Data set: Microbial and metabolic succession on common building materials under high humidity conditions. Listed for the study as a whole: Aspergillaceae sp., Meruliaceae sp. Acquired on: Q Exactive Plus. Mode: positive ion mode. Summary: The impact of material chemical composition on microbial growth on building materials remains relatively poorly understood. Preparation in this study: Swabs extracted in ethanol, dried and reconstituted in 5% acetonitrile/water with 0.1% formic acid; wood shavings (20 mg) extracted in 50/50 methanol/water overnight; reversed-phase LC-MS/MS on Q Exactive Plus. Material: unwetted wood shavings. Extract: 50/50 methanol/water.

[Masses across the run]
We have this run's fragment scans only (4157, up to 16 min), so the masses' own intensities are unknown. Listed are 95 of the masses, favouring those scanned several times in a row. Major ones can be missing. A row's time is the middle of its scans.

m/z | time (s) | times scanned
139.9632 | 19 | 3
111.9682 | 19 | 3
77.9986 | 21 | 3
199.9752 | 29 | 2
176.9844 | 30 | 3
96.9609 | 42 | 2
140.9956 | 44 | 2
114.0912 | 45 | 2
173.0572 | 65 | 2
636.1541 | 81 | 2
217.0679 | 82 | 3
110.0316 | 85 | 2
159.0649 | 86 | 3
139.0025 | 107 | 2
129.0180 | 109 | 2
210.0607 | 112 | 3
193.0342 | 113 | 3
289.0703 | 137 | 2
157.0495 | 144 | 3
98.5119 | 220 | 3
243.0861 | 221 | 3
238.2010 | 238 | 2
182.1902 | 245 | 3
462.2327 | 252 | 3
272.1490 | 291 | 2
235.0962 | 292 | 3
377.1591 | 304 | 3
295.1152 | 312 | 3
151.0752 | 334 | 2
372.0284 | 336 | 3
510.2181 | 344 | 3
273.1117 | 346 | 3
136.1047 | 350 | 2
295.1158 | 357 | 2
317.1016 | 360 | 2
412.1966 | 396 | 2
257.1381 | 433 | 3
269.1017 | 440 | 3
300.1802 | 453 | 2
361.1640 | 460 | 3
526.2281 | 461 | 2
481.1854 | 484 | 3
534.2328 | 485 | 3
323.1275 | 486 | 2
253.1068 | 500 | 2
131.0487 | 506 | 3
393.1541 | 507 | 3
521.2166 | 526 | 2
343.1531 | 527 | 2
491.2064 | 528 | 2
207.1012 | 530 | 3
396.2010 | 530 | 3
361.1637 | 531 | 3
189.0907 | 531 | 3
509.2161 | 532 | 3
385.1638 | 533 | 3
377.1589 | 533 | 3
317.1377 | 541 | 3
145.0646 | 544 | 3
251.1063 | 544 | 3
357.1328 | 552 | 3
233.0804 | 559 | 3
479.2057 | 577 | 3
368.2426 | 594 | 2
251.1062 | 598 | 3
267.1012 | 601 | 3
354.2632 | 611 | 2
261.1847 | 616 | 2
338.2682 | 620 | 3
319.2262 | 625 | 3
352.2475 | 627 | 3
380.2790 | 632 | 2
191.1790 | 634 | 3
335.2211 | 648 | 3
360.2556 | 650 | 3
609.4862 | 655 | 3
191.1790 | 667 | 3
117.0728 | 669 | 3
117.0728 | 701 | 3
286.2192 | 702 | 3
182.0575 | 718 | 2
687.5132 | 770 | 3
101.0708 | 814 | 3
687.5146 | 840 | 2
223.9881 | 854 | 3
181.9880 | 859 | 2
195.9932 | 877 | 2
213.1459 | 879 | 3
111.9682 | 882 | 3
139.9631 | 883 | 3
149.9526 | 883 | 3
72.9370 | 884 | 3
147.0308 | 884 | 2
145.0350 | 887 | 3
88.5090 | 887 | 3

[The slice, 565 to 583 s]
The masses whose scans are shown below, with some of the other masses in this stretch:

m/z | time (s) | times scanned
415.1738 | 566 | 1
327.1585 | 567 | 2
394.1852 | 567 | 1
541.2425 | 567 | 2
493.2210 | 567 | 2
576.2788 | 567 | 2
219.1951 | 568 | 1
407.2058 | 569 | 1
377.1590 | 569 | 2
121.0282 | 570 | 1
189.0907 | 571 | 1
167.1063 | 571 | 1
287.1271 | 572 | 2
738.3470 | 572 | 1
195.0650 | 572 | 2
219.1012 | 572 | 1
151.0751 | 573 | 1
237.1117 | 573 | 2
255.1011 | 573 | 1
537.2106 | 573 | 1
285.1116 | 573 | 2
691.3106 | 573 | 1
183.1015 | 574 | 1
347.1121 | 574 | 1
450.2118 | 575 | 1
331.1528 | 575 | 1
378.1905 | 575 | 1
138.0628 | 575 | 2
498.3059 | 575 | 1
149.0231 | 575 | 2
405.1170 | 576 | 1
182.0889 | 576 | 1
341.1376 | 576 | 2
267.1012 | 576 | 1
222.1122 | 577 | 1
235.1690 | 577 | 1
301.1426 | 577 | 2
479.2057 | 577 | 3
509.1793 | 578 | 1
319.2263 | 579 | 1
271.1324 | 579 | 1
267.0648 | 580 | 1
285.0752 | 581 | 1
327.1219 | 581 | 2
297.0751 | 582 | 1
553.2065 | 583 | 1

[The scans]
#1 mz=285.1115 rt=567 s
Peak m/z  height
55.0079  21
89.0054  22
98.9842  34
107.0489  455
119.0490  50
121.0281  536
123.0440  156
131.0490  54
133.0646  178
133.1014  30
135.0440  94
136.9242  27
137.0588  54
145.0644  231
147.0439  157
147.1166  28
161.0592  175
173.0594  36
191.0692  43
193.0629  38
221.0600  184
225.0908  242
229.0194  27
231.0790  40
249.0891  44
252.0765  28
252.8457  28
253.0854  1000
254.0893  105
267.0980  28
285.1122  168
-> Ion formula C17H17O4+; adduct and structure open. Possibly formed in the source. Estimated probability 1.00.
Peaks:
- 285.1122: C17H17O4+ (precursor)
- 253.0854: C16H13O3+
- 225.0908: C15H13O2+
- 221.0600: C15H9O2+
- 191.0692: C11H11O3+
- 161.0592: C10H9O2+
- 147.0439: C9H7O2+
- 145.0644: C10H9O+
- 137.0588: C8H9O2+
- 135.0440: C8H7O2+
- 133.0646: C9H9O+
- 131.0490: C9H7O+
- 123.0440: C7H7O2+
- 121.0281: C7H5O2+
- 119.0490: C8H7O+
- 107.0489: C7H7O+

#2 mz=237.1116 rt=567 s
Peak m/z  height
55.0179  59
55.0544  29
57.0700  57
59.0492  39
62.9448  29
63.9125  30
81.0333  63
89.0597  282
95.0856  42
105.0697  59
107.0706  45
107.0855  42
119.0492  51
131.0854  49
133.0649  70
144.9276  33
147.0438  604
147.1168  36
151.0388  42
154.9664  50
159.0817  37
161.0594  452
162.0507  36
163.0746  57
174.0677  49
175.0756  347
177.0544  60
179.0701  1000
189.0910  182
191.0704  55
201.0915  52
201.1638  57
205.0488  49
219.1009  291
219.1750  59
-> C13H17O4+; most likely C13H16O4 as [M+H]+. No structure assigned. Estimated probability 0.95.
Peaks:
- 219.1009: C13H15O3+
- 201.0915: C13H13O2+
- 191.0704: C11H11O3+
- 189.0910: C12H13O2+
- 179.0701: C10H11O3+
- 177.0544: C10H9O3+
- 175.0756: C11H11O2+
- 163.0746: C10H11O2+
- 161.0594: C10H9O2+
- 151.0388: C8H7O3+
- 147.0438: C9H7O2+
- 133.0649: C9H9O+
- 131.0854: C10H11+
- 119.0492: C8H7O+
- 107.0855: C8H11+
- 107.0706: C4H11O3+
- 105.0697: C8H9+
- 95.0856: C7H11+
- 89.0597: C4H9O2+
- 81.0333: C5H5O+
- 57.0700: C4H9+
- 55.0179: C3H3O+

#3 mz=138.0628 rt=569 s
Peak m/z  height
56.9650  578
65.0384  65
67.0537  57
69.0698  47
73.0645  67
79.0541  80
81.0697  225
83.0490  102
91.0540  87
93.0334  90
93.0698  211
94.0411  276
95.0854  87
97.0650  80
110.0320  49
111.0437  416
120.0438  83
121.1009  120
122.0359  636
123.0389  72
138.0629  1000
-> Small ions: 73.0645 C4H9O+. No confident formula. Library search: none.

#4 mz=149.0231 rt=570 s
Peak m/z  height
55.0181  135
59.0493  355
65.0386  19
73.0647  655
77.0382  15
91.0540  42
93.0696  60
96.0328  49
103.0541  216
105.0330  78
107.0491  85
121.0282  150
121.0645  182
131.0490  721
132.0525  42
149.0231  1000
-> Ion formula C8H5O3+; adduct and structure open. Possibly formed in the source. Much of the strong signal is not assigned to this ion.

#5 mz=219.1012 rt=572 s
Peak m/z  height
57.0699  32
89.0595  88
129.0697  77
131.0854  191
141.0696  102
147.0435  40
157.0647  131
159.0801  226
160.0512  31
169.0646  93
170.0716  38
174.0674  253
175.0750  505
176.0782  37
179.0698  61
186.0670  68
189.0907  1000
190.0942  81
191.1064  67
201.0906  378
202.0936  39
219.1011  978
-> Appears at about the same time as scan 2, and together they fit one molecule, C13H16O4, as [M+H]+ there and [M+H-H2O]+ here. That would make the ion C13H15O3+.
Peaks:
- 219.1011: C13H15O3+ (precursor)
- 201.0906: C13H13O2+
- 191.1064: C12H15O2+
- 189.0907: C12H13O2+
- 179.0698: C10H11O3+
- 175.0750: C11H11O2+
- 174.0674: C11H10O2+•
- 169.0646: C12H9O+
- 159.0801: C11H11O+
- 157.0647: C11H9O+
- 141.0696: C11H9+
- 131.0854: C10H11+
- 129.0697: C10H9+

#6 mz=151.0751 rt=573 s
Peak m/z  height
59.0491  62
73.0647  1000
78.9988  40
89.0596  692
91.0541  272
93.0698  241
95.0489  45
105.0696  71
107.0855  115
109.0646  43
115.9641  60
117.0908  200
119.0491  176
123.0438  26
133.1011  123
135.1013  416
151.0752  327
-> Ion formula C9H11O2+; adduct and structure open. Possibly formed in the source.

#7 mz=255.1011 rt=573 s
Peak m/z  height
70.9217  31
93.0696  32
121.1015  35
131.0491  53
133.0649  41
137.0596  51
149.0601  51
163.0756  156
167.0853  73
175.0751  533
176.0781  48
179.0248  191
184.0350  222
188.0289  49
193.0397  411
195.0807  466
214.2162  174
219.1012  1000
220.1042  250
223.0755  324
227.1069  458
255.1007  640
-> Ion formula C16H15O3+; adduct and structure open.

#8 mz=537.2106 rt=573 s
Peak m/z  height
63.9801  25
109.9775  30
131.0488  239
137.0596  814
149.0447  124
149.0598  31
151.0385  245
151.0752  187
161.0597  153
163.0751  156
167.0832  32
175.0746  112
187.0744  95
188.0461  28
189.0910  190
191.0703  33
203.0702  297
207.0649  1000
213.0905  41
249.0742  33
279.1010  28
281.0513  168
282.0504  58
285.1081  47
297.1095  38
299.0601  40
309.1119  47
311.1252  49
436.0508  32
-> Ion formula C30H33O9+; adduct and structure open. Estimated probability 0.94.
Peaks:
- 309.1119: C19H17O4+
- 213.0905: C14H13O2+
- 207.0649: C11H11O4+
- 203.0702: C12H11O3+
- 189.0910: C12H13O2+
- 187.0744: C12H11O2+
- 175.0746: C11H11O2+
- 163.0751: C10H11O2+
- 161.0597: C10H9O2+
- 151.0752: C9H11O2+
- 151.0385: C8H7O3+
- 149.0447: C5H9O5+
- 137.0596: C8H9O2+
- 131.0488: C9H7O+

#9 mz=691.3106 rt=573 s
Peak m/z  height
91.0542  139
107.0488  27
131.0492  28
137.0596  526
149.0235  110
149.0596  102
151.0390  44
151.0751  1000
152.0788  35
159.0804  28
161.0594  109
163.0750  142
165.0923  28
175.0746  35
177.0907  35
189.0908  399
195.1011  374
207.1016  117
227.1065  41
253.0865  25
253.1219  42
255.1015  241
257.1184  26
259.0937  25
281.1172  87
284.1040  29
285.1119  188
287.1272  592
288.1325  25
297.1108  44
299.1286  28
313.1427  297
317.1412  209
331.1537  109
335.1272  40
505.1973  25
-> Ranked ion formulas (unconfirmed): C39H47O11+ 0.62. If right, neutral C39H46O11, [M+H]+. Under C39H47O11+: assigned product ions: 335.1272 C21H19O4+, 331.1537 C19H23O5+, 313.1427 C19H21O4+, 297.1108 C18H17O4+, 287.1272 C17H19O4+, 285.1119 C17H17O4+, 281.1172 C18H17O3+, 255.1015 C16H15O3+, 253.1219 C17H17O2+, 227.1065 C15H15O2+, 207.1016 C12H15O3+, 195.1011 C11H15O3+, 189.0908 C12H13O2+, 163.0750 C10H11O2+, 161.0594 C10H9O2+, 151.0751 C9H11O2+, 151.0390 C8H7O3+, 149.0596 C9H9O2+, 149.0235 C8H5O3+, 137.0596 C8H9O2+, 91.0542 C7H7+. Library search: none.

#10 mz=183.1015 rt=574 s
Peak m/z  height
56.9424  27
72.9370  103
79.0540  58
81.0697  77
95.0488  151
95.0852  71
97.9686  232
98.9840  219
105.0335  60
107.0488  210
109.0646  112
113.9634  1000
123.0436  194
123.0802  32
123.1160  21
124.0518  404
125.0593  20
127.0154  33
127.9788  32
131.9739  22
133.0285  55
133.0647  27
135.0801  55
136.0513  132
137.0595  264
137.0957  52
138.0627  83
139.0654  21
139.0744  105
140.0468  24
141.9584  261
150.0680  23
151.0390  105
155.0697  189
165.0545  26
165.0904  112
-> Best ion formula, uncertain: C10H15O3+.

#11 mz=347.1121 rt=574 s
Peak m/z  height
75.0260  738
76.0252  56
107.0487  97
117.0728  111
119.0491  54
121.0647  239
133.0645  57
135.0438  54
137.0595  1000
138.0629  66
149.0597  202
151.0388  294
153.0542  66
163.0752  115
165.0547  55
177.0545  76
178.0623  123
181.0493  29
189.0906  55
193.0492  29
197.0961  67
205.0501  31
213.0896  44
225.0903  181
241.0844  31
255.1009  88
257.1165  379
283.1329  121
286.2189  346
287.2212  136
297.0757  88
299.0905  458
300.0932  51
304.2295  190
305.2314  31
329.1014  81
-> C18H19O7+; most likely C18H18O7 as [M+H]+. No structure assigned. Estimated probability 0.78.
Peaks:
- 329.1014: C18H17O6+
- 299.0905: C17H15O5+
- 297.0757: C17H13O5+
- 257.1165: C16H17O3+
- 255.1009: C16H15O3+
- 225.0903: C15H13O2+
- 197.0961: C14H13O+
- 189.0906: C12H13O2+
- 178.0623: C10H10O3+•
- 177.0545: C10H9O3+
- 165.0547: C9H9O3+
- 163.0752: C10H11O2+
- 153.0542: C8H9O3+
- 151.0388: C8H7O3+
- 149.0597: C9H9O2+
- 137.0595: C8H9O2+
- 135.0438: C8H7O2+
- 133.0645: C9H9O+
- 121.0647: C8H9O+
- 119.0491: C8H7O+
- 107.0487: C7H7O+

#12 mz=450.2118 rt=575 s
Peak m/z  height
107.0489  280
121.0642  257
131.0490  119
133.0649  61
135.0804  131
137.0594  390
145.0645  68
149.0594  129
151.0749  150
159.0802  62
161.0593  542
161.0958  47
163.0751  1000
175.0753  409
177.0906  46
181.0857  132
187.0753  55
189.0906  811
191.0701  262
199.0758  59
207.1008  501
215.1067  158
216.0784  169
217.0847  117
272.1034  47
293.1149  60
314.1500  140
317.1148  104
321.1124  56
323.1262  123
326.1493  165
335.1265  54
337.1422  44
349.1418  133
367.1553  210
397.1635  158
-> C23H32NO8+; most likely C23H28O8 as [M+NH4]+. No structure assigned. Estimated probability 0.72.
Peaks:
- 397.1635: C23H25O6+
- 349.1418: C22H21O4+
- 337.1422: C21H21O4+
- 335.1265: C21H19O4+
- 323.1262: C20H19O4+
- 321.1124: C20H17O4+
- 314.1500: C19H22O4+•
- 217.0847: C13H13O3+
- 216.0784: C13H12O3+•
- 215.1067: C14H15O2+
- 207.1008: C12H15O3+
- 199.0758: C13H11O2+
- 191.0701: C11H11O3+
- 189.0906: C12H13O2+
- 187.0753: C12H11O2+
- 181.0857: C10H13O3+
- 177.0906: C11H13O2+
- 175.0753: C11H11O2+
- 163.0751: C10H11O2+
- 161.0958: C11H13O+
- 161.0593: C10H9O2+
- 159.0802: C11H11O+
- 151.0749: C9H11O2+
- 149.0594: C9H9O2+
- 145.0645: C10H9O+
- 137.0594: C8H9O2+
- 135.0804: C9H11O+
- 133.0649: C9H9O+
- 131.0490: C9H7O+
- 121.0642: C8H9O+
- 107.0489: C7H7O+

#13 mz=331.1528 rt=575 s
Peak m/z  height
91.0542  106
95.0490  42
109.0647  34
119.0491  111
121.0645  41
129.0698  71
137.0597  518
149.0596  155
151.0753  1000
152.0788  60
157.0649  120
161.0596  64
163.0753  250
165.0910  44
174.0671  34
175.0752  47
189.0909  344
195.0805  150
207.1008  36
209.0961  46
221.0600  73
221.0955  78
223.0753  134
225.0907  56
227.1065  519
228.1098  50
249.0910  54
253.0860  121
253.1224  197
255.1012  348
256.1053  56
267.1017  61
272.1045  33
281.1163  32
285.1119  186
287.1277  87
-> C19H23O5+; most likely C19H22O5 as [M+H]+. No structure assigned. Estimated probability 0.95.
Peaks:
- 287.1277: C17H19O4+
- 285.1119: C17H17O4+
- 267.1017: C17H15O3+
- 255.1012: C16H15O3+
- 253.1224: C17H17O2+
- 253.0860: C16H13O3+
- 249.0910: C17H13O2+
- 227.1065: C15H15O2+
- 225.0907: C15H13O2+
- 221.0955: C16H13O+
- 209.0961: C15H13O+
- 195.0805: C14H11O+
- 189.0909: C12H13O2+
- 175.0752: C11H11O2+
- 165.0910: C10H13O2+
- 163.0753: C10H11O2+
- 161.0596: C10H9O2+
- 157.0649: C11H9O+
- 151.0753: C9H11O2+
- 149.0596: C9H9O2+
- 137.0597: C8H9O2+
- 129.0698: C10H9+
- 121.0645: C8H9O+
- 119.0491: C8H7O+
- 95.0490: C6H7O+
- 91.0542: C7H7+

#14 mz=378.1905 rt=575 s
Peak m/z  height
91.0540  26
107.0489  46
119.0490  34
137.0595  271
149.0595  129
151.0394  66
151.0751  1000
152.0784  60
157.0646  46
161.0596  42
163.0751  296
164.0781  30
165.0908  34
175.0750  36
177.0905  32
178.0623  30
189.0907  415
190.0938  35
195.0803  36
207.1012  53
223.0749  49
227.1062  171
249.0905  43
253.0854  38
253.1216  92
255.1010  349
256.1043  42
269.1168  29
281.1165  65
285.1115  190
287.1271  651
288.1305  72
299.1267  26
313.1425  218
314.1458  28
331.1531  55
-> [M+NH4]+ of C20H24O6; a weak lead is Dihydrodehydrodiconiferyl alcohol, COc1cc(C2Oc3c(OC)cc(CCCO)cc3C2CO)ccc1O or something close to it. Estimated probability 0.63.
Peaks:
- 331.1531: C19H23O5+
- 313.1425: C19H21O4+
- 287.1271: C17H19O4+
- 285.1115: C17H17O4+
- 281.1165: C18H17O3+
- 253.1216: C17H17O2+
- 249.0905: C17H13O2+
- 227.1062: C15H15O2+
- 207.1012: C12H15O3+
- 189.0907: C12H13O2+
- 163.0751: C10H11O2+
- 161.0596: C10H9O2+
- 157.0646: C11H9O+
- 151.0751: C9H11O2+
- 151.0394: C8H7O3+
- 149.0595: C9H9O2+
- 137.0595: C8H9O2+
- 107.0489: C7H7O+
Structure candidates for C20H24O6 [M+NH4]+, most likely first:
- Dihydrodehydrodiconiferyl alcohol, COc1cc(C2Oc3c(OC)cc(CCCO)cc3C2CO)ccc1O 0.35
- COc1cc(C2Oc3c(OC)cc(C(O)C(C)O)cc3C2C)ccc1O 0.06
- none of these 0.59

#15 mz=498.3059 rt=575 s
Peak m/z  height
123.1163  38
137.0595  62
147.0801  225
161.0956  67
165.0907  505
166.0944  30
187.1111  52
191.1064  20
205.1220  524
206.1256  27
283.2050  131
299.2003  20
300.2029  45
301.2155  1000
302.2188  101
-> C26H44NO8+; most likely C26H40O8 as [M+NH4]+. No structure assigned. Estimated probability 0.73.
Peaks:
- 301.2155: C20H29O2+
- 205.1220: C13H17O2+
- 187.1111: C13H15O+
- 165.0907: C10H13O2+
- 161.0956: C11H13O+
- 147.0801: C10H11O+
- 137.0595: C8H9O2+

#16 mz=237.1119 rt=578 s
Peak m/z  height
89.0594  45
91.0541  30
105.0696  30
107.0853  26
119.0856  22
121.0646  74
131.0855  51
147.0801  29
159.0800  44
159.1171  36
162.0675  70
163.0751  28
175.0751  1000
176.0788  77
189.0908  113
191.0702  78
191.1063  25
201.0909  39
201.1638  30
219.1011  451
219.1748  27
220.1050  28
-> C13H17O4+; most likely C13H16O4 as [M+H]+. No structure assigned. Estimated probability 0.98.
Peaks:
- 219.1011: C13H15O3+
- 191.0702: C11H11O3+
- 189.0908: C12H13O2+
- 175.0751: C11H11O2+
- 159.0800: C11H11O+
- 131.0855: C10H11+
- 121.0646: C8H9O+
- 89.0594: C4H9O2+

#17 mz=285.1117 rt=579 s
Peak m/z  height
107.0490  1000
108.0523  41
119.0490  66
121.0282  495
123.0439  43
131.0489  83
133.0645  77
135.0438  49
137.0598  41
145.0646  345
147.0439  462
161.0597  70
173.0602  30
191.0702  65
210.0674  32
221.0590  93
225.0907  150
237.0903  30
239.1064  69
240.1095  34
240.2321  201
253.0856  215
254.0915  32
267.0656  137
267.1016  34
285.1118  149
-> Ion formula C17H17O4+; adduct and structure open. Estimated probability 1.00.
Peaks:
- 285.1118: C17H17O4+ (precursor)
- 253.0856: C16H13O3+
- 239.1064: C16H15O2+
- 225.0907: C15H13O2+
- 221.0590: C15H9O2+
- 191.0702: C11H11O3+
- 161.0597: C10H9O2+
- 147.0439: C9H7O2+
- 145.0646: C10H9O+
- 137.0598: C8H9O2+
- 135.0438: C8H7O2+
- 133.0645: C9H9O+
- 131.0489: C9H7O+
- 123.0439: C7H7O2+
- 121.0282: C7H5O2+
- 119.0490: C8H7O+
- 107.0490: C7H7O+

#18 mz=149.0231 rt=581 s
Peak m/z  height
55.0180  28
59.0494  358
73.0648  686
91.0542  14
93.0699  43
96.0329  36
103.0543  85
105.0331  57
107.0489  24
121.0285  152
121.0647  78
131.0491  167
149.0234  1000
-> Ion formula C8H5O3+; adduct and structure open. Possibly formed in the source.

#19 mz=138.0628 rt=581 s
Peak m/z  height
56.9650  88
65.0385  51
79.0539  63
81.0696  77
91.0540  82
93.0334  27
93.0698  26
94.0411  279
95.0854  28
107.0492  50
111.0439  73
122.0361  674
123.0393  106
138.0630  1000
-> Best ion formula, uncertain: C8H9O2+. The selected precursor is its M+1 isotope peak. Estimated probability 0.83.

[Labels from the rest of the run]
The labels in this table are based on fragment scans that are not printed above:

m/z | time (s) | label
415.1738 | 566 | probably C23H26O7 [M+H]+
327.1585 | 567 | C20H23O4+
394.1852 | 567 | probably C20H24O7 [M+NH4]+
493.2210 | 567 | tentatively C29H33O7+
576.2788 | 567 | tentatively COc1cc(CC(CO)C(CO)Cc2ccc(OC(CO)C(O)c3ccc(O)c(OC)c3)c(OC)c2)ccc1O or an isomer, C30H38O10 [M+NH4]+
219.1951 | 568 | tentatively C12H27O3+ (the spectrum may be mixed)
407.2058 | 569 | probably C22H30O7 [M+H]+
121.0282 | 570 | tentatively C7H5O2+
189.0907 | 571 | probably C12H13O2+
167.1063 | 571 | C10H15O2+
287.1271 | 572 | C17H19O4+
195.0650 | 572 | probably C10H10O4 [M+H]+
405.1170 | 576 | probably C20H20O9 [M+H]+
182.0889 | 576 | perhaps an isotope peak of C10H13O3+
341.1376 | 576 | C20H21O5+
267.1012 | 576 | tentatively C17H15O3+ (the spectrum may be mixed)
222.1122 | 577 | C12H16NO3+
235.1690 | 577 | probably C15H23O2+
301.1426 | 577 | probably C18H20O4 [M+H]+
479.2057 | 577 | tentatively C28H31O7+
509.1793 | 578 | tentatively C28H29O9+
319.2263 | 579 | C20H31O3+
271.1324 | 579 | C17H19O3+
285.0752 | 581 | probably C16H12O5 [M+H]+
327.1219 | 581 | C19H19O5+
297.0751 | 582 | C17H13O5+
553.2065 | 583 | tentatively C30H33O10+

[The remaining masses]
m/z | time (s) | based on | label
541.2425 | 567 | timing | probably [M+H-H2O]+ of the molecule that gives 576.2788 (C30H38O10)
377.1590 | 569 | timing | probably [M+H]+ of the molecule that gives 394.1852 (C20H24O7)
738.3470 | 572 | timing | probably [2M+NH4]+ of the molecule that gives 378.1905 (tentatively Dihydrodehydrodiconiferyl alcohol or an isomer)
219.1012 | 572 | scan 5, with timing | probably [M+H-H2O]+ of the molecule that gives 237.1117 (C13H16O4)
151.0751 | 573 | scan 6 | probably C9H11O2+
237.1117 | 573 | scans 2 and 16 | probably C13H16O4 [M+H]+
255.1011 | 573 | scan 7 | probably C16H15O3+
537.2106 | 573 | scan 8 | C30H33O9+
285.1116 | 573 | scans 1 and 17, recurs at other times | C17H17O4+ (perhaps background, or a peak's tail)
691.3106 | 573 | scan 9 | no label
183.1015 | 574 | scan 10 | tentatively C10H15O3+
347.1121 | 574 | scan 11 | probably C18H18O7 [M+H]+
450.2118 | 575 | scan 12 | probably C23H28O8 [M+NH4]+
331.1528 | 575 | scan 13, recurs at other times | probably C19H22O5 [M+H]+ (perhaps background, or a peak's tail)
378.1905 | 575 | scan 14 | tentatively Dihydrodehydrodiconiferyl alcohol or an isomer, C20H24O6 [M+NH4]+
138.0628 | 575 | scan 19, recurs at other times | perhaps an isotope peak of C8H9O2+ (perhaps background, or a peak's tail)
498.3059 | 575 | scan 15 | probably C26H40O8 [M+NH4]+
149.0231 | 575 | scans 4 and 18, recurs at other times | probably C8H5O3+ (the spectrum may be mixed) (perhaps background, or a peak's tail)
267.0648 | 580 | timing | probably [M+H-H2O]+ of the molecule that gives 285.0752 (C16H12O5)

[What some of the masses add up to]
- At 567 s, 2 masses probably come from one molecule, C20H24O7: 394.1852 [M+NH4]+ and 377.1590 [M+H]+.
- At 567 s, 2 masses probably come from one molecule, tentatively COc1cc(CC(CO)C(CO)Cc2ccc(OC(CO)C(O)c3ccc(O)c(OC)c3)c(OC)c2)ccc1O or an isomer (C30H38O10): 576.2788 [M+NH4]+ and 541.2425 [M+H-H2O]+.
- At 573 s, 2 masses probably come from one molecule, C13H16O4: 237.1117 [M+H]+ and 219.1012 [M+H-H2O]+.
- At 575 s, 2 masses probably come from one molecule, tentatively Dihydrodehydrodiconiferyl alcohol or an isomer (C20H24O6): 378.1905 [M+NH4]+ and 738.3470 [2M+NH4]+.
- At 581 s, 2 masses probably come from one molecule, C16H12O5: 285.0752 [M+H]+ and 267.0648 [M+H-H2O]+.